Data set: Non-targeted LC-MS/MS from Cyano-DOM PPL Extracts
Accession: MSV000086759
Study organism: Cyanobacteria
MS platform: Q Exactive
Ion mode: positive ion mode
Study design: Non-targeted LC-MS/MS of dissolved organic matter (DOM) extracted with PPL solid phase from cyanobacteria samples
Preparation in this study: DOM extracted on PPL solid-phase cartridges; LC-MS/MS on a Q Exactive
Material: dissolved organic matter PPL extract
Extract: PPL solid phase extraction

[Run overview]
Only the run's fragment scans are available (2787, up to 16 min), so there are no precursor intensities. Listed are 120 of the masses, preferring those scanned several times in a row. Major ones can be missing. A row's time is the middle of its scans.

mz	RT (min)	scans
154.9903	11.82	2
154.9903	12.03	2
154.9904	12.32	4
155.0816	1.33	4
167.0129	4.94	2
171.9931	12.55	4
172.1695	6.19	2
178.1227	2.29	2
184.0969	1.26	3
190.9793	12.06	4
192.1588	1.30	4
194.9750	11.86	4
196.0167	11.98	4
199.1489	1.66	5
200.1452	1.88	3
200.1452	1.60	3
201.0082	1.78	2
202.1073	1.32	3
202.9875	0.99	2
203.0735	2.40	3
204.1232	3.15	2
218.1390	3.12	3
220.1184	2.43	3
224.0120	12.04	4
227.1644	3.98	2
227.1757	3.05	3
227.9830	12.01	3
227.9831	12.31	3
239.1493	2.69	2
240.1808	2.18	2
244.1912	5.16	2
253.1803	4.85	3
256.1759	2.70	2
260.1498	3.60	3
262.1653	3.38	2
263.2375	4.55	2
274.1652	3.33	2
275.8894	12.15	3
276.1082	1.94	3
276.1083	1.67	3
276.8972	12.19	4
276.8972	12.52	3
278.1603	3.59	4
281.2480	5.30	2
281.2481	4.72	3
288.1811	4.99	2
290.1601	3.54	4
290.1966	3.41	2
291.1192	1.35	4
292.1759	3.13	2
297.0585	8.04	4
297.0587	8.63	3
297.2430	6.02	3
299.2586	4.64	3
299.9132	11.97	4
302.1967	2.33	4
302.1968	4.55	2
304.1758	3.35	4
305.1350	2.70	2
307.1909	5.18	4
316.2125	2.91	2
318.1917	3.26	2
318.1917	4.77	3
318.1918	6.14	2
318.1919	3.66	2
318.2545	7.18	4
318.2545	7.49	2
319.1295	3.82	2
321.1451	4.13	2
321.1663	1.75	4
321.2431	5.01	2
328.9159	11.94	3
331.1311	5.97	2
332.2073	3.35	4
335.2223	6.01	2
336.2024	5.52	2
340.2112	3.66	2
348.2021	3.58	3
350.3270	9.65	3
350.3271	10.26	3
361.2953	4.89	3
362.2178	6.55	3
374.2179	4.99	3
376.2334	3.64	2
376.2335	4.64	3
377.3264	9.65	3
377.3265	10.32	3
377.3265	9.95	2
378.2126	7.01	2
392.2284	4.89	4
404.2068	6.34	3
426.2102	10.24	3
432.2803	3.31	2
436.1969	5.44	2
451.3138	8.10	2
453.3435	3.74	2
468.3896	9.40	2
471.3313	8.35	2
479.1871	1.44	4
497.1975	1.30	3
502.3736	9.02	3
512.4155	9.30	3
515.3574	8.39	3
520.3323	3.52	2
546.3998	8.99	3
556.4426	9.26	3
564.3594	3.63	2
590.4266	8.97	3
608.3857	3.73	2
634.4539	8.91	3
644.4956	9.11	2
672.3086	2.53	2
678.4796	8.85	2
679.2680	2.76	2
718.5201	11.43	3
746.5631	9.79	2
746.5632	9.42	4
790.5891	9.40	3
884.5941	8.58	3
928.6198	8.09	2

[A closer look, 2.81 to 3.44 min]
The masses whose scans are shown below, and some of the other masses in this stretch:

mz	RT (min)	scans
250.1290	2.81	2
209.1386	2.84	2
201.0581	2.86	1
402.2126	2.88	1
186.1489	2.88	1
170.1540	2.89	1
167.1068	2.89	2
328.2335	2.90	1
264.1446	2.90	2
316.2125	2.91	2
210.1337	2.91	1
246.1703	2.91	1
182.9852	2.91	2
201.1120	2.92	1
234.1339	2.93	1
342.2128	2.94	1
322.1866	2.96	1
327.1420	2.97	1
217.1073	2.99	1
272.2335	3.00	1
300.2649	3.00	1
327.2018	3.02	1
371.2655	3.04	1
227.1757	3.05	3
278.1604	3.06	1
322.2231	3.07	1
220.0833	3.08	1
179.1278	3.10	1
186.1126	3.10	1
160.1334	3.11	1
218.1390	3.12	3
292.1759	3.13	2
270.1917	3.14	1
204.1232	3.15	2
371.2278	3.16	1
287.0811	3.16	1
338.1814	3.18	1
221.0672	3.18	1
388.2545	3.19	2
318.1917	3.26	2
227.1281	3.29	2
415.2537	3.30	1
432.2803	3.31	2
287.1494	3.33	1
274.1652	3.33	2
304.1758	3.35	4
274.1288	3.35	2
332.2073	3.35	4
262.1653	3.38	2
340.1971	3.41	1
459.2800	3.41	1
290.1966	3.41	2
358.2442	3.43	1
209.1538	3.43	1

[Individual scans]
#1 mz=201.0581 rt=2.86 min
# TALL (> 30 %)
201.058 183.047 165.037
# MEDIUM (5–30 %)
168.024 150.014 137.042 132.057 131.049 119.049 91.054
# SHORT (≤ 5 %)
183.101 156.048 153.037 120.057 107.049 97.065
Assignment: Tentative composition C9H13O3S+. Estimated probability 0.65.
Annotated peaks:
- 91.054: C7H7+
- 107.049: C7H7O+ loss of C2H6O2S
- 119.049: C8H7O+
- 131.049: C9H7O+
- 137.042: C8H9S+ loss of CH2O2 + H2O
- 165.037: C9H9OS+ loss of 2 H2O
- 183.047: C9H11O2S+ loss of H2O
- 201.058: precursor

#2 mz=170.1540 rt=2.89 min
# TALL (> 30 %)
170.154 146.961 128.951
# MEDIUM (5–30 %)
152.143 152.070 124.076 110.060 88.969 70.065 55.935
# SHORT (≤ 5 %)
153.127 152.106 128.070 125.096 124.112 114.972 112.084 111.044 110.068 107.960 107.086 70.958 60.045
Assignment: Tentative composition C10H20NO+. Possibly formed in the source. Some main peaks are unassigned, so the spectrum may be mixed.

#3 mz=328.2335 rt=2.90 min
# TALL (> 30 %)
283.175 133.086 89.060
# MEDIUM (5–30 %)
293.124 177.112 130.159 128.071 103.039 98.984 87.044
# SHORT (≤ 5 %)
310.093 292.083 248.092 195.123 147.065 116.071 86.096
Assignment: Ion C14H34NO7+, likely [M+NH4]+ of C14H30O7; structure open. Estimated probability 0.86.
Annotated peaks:
- 87.044: C4H7O2+
- 89.060: C4H9O2+
- 103.039: C4H7O3+
- 133.086: C6H13O3+
- 177.112: C8H17O4+
- 195.123: C8H19O5+
- 283.175: C12H27O7+ loss of C2H7N
Possible structures for C14H30O7 [M+NH4]+ (probability):
- CCOCCOCCOCCOCCOCCOCCO: 0.38
- CCC(O)COCCOCCOCCOCCOCCO: 0.04
- something else: 0.58

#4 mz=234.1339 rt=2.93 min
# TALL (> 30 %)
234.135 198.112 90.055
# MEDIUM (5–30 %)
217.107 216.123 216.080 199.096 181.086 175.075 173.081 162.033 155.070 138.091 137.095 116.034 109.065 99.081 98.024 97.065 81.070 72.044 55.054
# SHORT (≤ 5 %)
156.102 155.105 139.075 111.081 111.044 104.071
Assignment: Ion C10H20NO5+, likely [M+H]+ of C10H19NO5; structure open. Estimated probability 0.96.
Annotated peaks:
- 55.054: C4H7+
- 72.044: C3H6NO+
- 81.070: C6H9+
- 90.055: C3H8NO2+
- 97.065: C6H9O+
- 98.024: C4H4NO2+
- 99.081: C6H11O+
- 104.071: C4H10NO2+
- 109.065: C7H9O+
- 111.044: C6H7O2+
- 111.081: C7H11O+
- 116.034: C4H6NO3+
- 138.091: C8H12NO+
- 139.075: C8H11O2+
- 155.070: C8H11O3+
- 173.081: C8H13O4+ loss of C2H7NO
- 181.086: C10H13O3+ loss of 2 H2O + NH3
- 198.112: C10H16NO3+ loss of 2 H2O
- 199.096: C10H15O4+ loss of H2O + NH3
- 216.123: C10H18NO4+ loss of H2O
- 217.107: C10H17O5+ loss of NH3
- 234.135: precursor
Possible structures for C10H19NO5 [M+H]+ (probability):
- CC(O)C(C)(C)C(O)C(=O)NCCC(=O)O: 0.22
- CC(C)(CCO)C(O)C(=O)NCCC(=O)O: 0.09
- something else: 0.69

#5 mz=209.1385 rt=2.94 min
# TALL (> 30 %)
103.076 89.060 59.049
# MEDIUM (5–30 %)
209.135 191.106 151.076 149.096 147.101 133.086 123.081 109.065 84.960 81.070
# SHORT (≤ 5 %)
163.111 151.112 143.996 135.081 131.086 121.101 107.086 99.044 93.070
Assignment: [M+H]+ of C9H20O5; a weak lead is COCCOCCOCCOCCO or something close to it. Estimated probability 0.52.
Annotated peaks:
- 59.049: C3H7O+
- 81.070: C6H9+
- 89.060: C4H9O2+
- 99.044: C5H7O2+
- 103.076: C5H11O2+
- 109.065: C7H9O+
- 123.081: C8H11O+
- 133.086: C6H13O3+ loss of C3H8O2
- 147.101: C7H15O3+ loss of C2H6O2
Possible structures for C9H20O5 [M+H]+ (probability):
- COCCOCCOCCOCCO: 0.42
- something else: 0.58

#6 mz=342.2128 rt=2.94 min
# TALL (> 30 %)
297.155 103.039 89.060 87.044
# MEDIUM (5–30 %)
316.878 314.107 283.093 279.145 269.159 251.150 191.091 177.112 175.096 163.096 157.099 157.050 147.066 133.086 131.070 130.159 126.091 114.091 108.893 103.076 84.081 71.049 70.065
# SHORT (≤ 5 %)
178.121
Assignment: Composition C14H32NO8+; not identified further. Estimated probability 0.98.
Annotated peaks:
- 71.049: C4H7O+
- 87.044: C4H7O2+
- 89.060: C4H9O2+
- 103.039: C4H7O3+
- 103.076: C5H11O2+
- 131.070: C6H11O3+
- 133.086: C6H13O3+
- 147.066: C6H11O4+
- 157.050: C7H9O4+
- 163.096: C7H15O4+
- 175.096: C8H15O4+
- 177.112: C8H17O4+
- 251.150: C11H23O6+ loss of C3H9NO2
- 269.159: C11H25O7+ loss of C3H7NO
- 279.145: C12H23O7+
- 297.155: C12H25O8+ loss of C2H7N

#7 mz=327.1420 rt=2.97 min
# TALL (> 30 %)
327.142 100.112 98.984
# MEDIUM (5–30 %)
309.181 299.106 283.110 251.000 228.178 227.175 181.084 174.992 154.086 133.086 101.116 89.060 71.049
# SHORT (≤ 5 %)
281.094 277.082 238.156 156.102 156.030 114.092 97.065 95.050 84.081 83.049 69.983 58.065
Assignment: Tentative composition C14H24NaO7+. Estimated probability 0.65.
Annotated peaks:
- 71.049: C4H7O+
- 89.060: C4H9O2+
- 97.065: C6H9O+
- 133.086: C6H13O3+
- 181.084: C8H14NaO3+
- 327.142: precursor

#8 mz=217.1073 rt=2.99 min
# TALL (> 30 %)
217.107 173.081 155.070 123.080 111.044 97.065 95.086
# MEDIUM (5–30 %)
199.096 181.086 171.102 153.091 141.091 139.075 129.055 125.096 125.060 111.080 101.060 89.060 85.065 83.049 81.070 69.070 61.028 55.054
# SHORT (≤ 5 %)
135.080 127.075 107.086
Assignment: Composition C10H17O5+; not identified further. This scan alone may not settle the call. Estimated probability 0.96.
Annotated peaks:
- 55.054: C4H7+
- 61.028: C2H5O2+
- 69.070: C5H9+
- 81.070: C6H9+
- 83.049: C5H7O+
- 85.065: C5H9O+
- 89.060: C4H9O2+
- 95.086: C7H11+
- 97.065: C6H9O+
- 101.060: C5H9O2+
- 107.086: C8H11+
- 111.044: C6H7O2+
- 111.080: C7H11O+
- 123.080: C8H11O+ loss of C2H6O4
- 125.060: C7H9O2+ loss of C3H8O3
- 125.096: C8H13O+ loss of C2H4O4
- 127.075: C7H11O2+ loss of C3H6O3
- 129.055: C6H9O3+ loss of C4H8O2
- 135.080: C9H11O+
- 139.075: C8H11O2+ loss of C2H6O3
- 141.091: C8H13O2+ loss of C2H4O3
- 153.091: C9H13O2+ loss of CH2O2 + H2O
- 155.070: C8H11O3+ loss of C2H6O2
- 171.102: C9H15O3+ loss of CH2O2
- 173.081: C8H13O4+ loss of C2H4O
- 181.086: C10H13O3+ loss of 2 H2O
- 199.096: C10H15O4+ loss of H2O
- 217.107: precursor

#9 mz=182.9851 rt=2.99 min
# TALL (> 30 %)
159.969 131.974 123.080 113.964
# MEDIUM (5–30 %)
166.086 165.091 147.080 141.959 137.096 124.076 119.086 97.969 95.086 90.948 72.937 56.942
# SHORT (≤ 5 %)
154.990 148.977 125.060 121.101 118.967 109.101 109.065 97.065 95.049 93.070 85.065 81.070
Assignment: Likely inorganic or metal-containing ion. Estimated probability 0.80.

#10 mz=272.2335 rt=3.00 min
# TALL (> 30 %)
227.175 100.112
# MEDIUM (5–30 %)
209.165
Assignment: Neutral losses: C2H7N to 227.175. Tentative formulas, best first: C14H30N3O2+ 0.83. If right, neutral C14H29N3O2, [M+H]+. If C14H30N3O2+: assigned product ions: 227.175 C12H23N2O2+, 209.165 C12H21N2O+, 100.112 C6H14N+. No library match.

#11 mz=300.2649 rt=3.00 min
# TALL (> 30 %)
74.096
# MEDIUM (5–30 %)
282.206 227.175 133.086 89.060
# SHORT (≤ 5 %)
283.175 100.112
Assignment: Tentative formulas, best first: C16H34N3O2+ 0.58. If right, neutral C16H33N3O2, [M+H]+. If C16H34N3O2+: assigned ions: 227.175 C12H23N2O2+, 74.096 C4H12N+. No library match.

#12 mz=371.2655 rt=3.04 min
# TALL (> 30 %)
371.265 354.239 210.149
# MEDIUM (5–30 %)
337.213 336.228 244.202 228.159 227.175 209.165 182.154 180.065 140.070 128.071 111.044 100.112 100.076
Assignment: Likely N'-[6-[(6-amino-6-oxohexanoyl)amino]hexyl]hexanediamide, NC(=O)CCCCC(=O)NCCCCCCNC(=O)CCCCC(N)=O (C18H34N4O4, [M+H]+). Estimated probability 0.76.
Annotated peaks:
- 100.076: C5H10NO+ (piece *CCCCC(N)=O)
- 100.112: C6H14N+
- 111.044: C6H7O2+
- 128.071: C6H10NO2+ (piece *C(=O)CCCCC(N)=O)
- 140.070: C7H10NO2+
- 180.065: C9H10NO3+
- 182.154: C11H20NO+
- 209.165: C12H21N2O+
- 210.149: C12H20NO2+
- 227.175: C12H23N2O2+ (piece *CCCCCCNC(=O)CCCCC(N)=O)
- 228.159: C12H22NO3+
- 244.202: C12H26N3O2+ (piece *NCCCCCCNC(=O)CCCCC(N)=O)
- 336.228: C18H30N3O3+ loss of H2O + NH3
- 354.239: C18H32N3O4+ loss of NH3
- 371.265: precursor
Possible structures for C18H34N4O4 [M+H]+ (probability):
- N'-[6-[(6-amino-6-oxohexanoyl)amino]hexyl]hexanediamide, NC(=O)CCCCC(=O)NCCCCCCNC(=O)CCCCC(N)=O: 0.76
- something else: 0.24

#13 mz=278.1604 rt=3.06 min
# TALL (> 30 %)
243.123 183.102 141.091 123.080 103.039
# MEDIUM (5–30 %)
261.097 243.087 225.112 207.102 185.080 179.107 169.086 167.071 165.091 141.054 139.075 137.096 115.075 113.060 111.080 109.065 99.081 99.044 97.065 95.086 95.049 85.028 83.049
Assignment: Ion C12H24NO6+, likely [M+NH4]+ of C12H20O6; structure open. Estimated probability 0.85.
Annotated peaks:
- 83.049: C5H7O+
- 85.028: C4H5O2+
- 95.049: C6H7O+
- 95.086: C7H11+
- 97.065: C6H9O+
- 99.044: C5H7O2+
- 99.081: C6H11O+
- 103.039: C4H7O3+
- 109.065: C7H9O+
- 111.080: C7H11O+
- 113.060: C6H9O2+
- 115.075: C6H11O2+
- 123.080: C8H11O+
- 137.096: C9H13O+
- 139.075: C8H11O2+
- 141.054: C7H9O3+
- 141.091: C8H13O2+
- 165.091: C10H13O2+
- 167.071: C9H11O3+
- 169.086: C9H13O3+
- 179.107: C11H15O2+
- 183.102: C10H15O3+
- 185.080: C9H13O4+
- 207.102: C12H15O3+
- 225.112: C12H17O4+ loss of 2 H2O + NH3
- 243.123: C12H19O5+ loss of H2O + NH3

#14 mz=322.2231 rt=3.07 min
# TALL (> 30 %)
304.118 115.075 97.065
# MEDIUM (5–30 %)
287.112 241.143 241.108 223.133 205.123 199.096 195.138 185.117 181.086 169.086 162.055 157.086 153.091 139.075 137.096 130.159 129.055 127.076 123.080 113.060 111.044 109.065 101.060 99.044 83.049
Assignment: Composition C15H32NO6+; not identified further. Estimated probability 0.97.
Annotated peaks:
- 83.049: C5H7O+
- 97.065: C6H9O+
- 99.044: C5H7O2+
- 101.060: C5H9O2+
- 109.065: C7H9O+
- 111.044: C6H7O2+
- 113.060: C6H9O2+
- 115.075: C6H11O2+
- 123.080: C8H11O+
- 127.076: C7H11O2+
- 129.055: C6H9O3+
- 137.096: C9H13O+
- 139.075: C8H11O2+
- 153.091: C9H13O2+
- 157.086: C8H13O3+
- 169.086: C9H13O3+
- 195.138: C12H19O2+
- 205.123: C13H17O2+
- 223.133: C13H19O3+
- 241.143: C13H21O4+

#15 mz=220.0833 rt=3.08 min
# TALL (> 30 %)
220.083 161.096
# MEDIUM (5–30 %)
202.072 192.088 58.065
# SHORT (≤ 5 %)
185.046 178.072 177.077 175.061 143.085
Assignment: Composition C9H10N5O2+; not identified further.

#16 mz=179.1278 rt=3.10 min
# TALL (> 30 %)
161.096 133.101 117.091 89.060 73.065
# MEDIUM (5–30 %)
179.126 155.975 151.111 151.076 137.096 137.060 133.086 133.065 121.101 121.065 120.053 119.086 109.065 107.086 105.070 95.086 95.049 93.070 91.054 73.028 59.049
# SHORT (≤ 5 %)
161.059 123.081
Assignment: [M+H]+ of C8H18O4; best candidate, uncertain: 2-[2-(2-Ethoxyethoxy)ethoxy]ethanol, CCOCCOCCOCCO. Estimated probability 0.62.
Annotated peaks:
- 59.049: C3H7O+
- 73.028: C3H5O2+
- 73.065: C4H9O+
- 89.060: C4H9O2+ loss of C4H10O2
- 91.054: C7H7+
- 93.070: C7H9+
- 95.049: C6H7O+
- 95.086: C7H11+
- 107.086: C8H11+
- 109.065: C7H9O+
- 117.091: C6H13O2+ loss of C2H6O2
- 133.086: C6H13O3+ loss of C2H6O
Possible structures for C8H18O4 [M+H]+ (probability):
- 2-[2-(2-Ethoxyethoxy)ethoxy]ethanol, CCOCCOCCOCCO: 0.62
- something else: 0.38

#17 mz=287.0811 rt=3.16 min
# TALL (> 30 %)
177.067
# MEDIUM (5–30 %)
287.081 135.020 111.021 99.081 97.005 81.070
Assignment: Likely CCC1(COP(C)(=O)OC)COP(C)(=O)OC1 (C9H20O6P2, [M+H]+). Estimated probability 0.77.
Annotated peaks:
- 81.070: C6H9+
- 97.005: CH6O3P+
- 99.081: C6H11O+
- 111.021: C2H8O3P+
- 135.020: C4H8O3P+
- 177.067: C7H14O3P+ (piece *CC1(CC)COP(C)(=O)OC1)
- 287.081: precursor
Possible structures for C9H20O6P2 [M+H]+ (probability):
- CCC1(COP(C)(=O)OC)COP(C)(=O)OC1: 0.77
- something else: 0.23

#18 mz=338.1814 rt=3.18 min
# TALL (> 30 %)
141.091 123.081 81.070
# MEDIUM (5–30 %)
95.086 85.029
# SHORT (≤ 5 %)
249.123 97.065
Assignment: Ion C14H28NO8+, likely [M+NH4]+ of C14H24O8; structure open. Estimated probability 0.98.
Annotated peaks:
- 81.070: C6H9+
- 85.029: C4H5O2+
- 95.086: C7H11+
- 97.065: C6H9O+
- 123.081: C8H11O+
- 141.091: C8H13O2+

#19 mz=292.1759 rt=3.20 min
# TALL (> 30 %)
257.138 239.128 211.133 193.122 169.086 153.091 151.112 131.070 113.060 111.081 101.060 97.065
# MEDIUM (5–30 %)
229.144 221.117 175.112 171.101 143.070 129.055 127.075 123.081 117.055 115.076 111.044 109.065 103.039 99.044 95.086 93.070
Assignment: Ion C13H26NO6+, likely [M+NH4]+ of C13H22O6; structure open. Estimated probability 0.85.
Annotated peaks:
- 93.070: C7H9+
- 95.086: C7H11+
- 97.065: C6H9O+
- 99.044: C5H7O2+
- 101.060: C5H9O2+
- 103.039: C4H7O3+
- 109.065: C7H9O+
- 111.044: C6H7O2+
- 111.081: C7H11O+
- 113.060: C6H9O2+
- 115.076: C6H11O2+
- 117.055: C5H9O3+
- 123.081: C8H11O+
- 127.075: C7H11O2+
- 129.055: C6H9O3+
- 131.070: C6H11O3+
- 143.070: C7H11O3+
- 151.112: C10H15O+
- 153.091: C9H13O2+
- 171.101: C9H15O3+
- 175.112: C12H15O+
- 193.122: C12H17O2+
- 211.133: C12H19O3+
- 221.117: C13H17O3+
- 229.144: C12H21O4+ loss of CH5NO2
- 239.128: C13H19O4+ loss of 2 H2O + NH3
- 257.138: C13H21O5+ loss of H2O + NH3

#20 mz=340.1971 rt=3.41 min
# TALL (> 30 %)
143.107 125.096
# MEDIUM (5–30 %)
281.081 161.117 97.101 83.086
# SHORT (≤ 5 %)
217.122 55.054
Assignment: Ion C14H30NO8+, likely [M+NH4]+ of C14H26O8; structure open. Estimated probability 0.98.
Annotated peaks:
- 83.086: C6H11+
- 97.101: C7H13+
- 125.096: C8H13O+
- 143.107: C8H15O2+
- 161.117: C8H17O3+

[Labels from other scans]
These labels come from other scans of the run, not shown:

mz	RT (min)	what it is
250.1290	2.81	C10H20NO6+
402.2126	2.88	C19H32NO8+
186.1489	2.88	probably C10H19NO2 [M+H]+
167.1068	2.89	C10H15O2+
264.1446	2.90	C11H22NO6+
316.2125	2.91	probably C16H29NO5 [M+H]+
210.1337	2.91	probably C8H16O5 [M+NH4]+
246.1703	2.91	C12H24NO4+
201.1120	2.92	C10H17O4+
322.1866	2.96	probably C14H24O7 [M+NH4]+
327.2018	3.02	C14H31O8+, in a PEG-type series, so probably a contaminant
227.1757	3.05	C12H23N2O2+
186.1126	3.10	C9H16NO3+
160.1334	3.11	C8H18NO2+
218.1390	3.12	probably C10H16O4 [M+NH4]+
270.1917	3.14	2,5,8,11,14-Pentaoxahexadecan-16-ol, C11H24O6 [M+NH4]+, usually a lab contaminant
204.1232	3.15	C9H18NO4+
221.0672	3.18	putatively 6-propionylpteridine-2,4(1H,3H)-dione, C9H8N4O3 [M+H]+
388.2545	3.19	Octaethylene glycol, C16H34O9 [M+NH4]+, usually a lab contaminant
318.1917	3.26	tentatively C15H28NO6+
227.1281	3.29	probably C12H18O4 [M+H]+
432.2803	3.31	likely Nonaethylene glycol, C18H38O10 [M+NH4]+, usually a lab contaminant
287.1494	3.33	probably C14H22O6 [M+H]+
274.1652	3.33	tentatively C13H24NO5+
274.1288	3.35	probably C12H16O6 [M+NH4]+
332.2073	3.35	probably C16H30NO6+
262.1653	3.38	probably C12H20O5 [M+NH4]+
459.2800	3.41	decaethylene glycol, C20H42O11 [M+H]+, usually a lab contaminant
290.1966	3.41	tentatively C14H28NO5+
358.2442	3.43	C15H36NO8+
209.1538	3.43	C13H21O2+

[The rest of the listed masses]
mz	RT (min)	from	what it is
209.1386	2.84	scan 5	tentatively COCCOCCOCCOCCO or an isomer, C9H20O5 [M+H]+, usually a lab contaminant
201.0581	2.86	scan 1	tentatively C9H13O3S+
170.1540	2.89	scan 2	tentatively C10H20NO+ (the spectrum may be mixed)
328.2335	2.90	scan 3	probably C14H30O7 [M+NH4]+
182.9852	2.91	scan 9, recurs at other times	probably an inorganic or metal-containing ion (perhaps background, or a peak's tail)
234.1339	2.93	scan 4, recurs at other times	probably C10H19NO5 [M+H]+ (perhaps background, or a peak's tail)
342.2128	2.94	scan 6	C14H32NO8+
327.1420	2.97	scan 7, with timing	probably [M+Na]+ of the molecule that gives 322.1866 (C14H24O7)
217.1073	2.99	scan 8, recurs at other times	probably C10H17O5+ (perhaps background, or a peak's tail)
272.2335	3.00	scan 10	unassigned
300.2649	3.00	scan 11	unassigned
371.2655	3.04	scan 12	likely N'-[6-[(6-amino-6-oxohexanoyl)amino]hexyl]hexanediamide, C18H34N4O4 [M+H]+, usually a lab contaminant
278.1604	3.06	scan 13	probably C12H20O6 [M+NH4]+
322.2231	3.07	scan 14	C15H32NO6+
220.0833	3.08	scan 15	probably C9H10N5O2+
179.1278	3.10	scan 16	tentatively 2-[2-(2-Ethoxyethoxy)ethoxy]ethanol, C8H18O4 [M+H]+, usually a lab contaminant
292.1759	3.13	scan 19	probably C13H22O6 [M+NH4]+
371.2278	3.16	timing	probably [M+H]+ of the molecule that gives 388.2545 (Octaethylene glycol), usually a lab contaminant
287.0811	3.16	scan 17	likely CCC1(COP(C)(=O)OC)COP(C)(=O)OC1, C9H20O6P2 [M+H]+, usually a lab contaminant
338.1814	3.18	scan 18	probably C14H24O8 [M+NH4]+
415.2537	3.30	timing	probably [M+H]+ of the molecule that gives 432.2803 (likely Nonaethylene glycol), usually a lab contaminant
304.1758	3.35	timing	probably [M+NH4]+ of the molecule that gives 287.1494 (C14H22O6)
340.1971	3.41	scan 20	probably C14H26O8 [M+NH4]+

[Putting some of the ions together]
- At 2.96 min, 2 masses probably come from one molecule, C14H24O7: 322.1866 [M+NH4]+ and 327.1420 [M+Na]+.
- At 3.19 min, 2 masses probably come from one molecule, Octaethylene glycol (C16H34O9), usually a lab contaminant: 388.2545 [M+NH4]+ and 371.2278 [M+H]+.
- At 3.31 min, 2 masses probably come from one molecule, likely Nonaethylene glycol (C18H38O10), usually a lab contaminant: 432.2803 [M+NH4]+ and 415.2537 [M+H]+.
- At 3.33 min, 2 masses probably come from one molecule, C14H22O6: 287.1494 [M+H]+ and 304.1758 [M+NH4]+.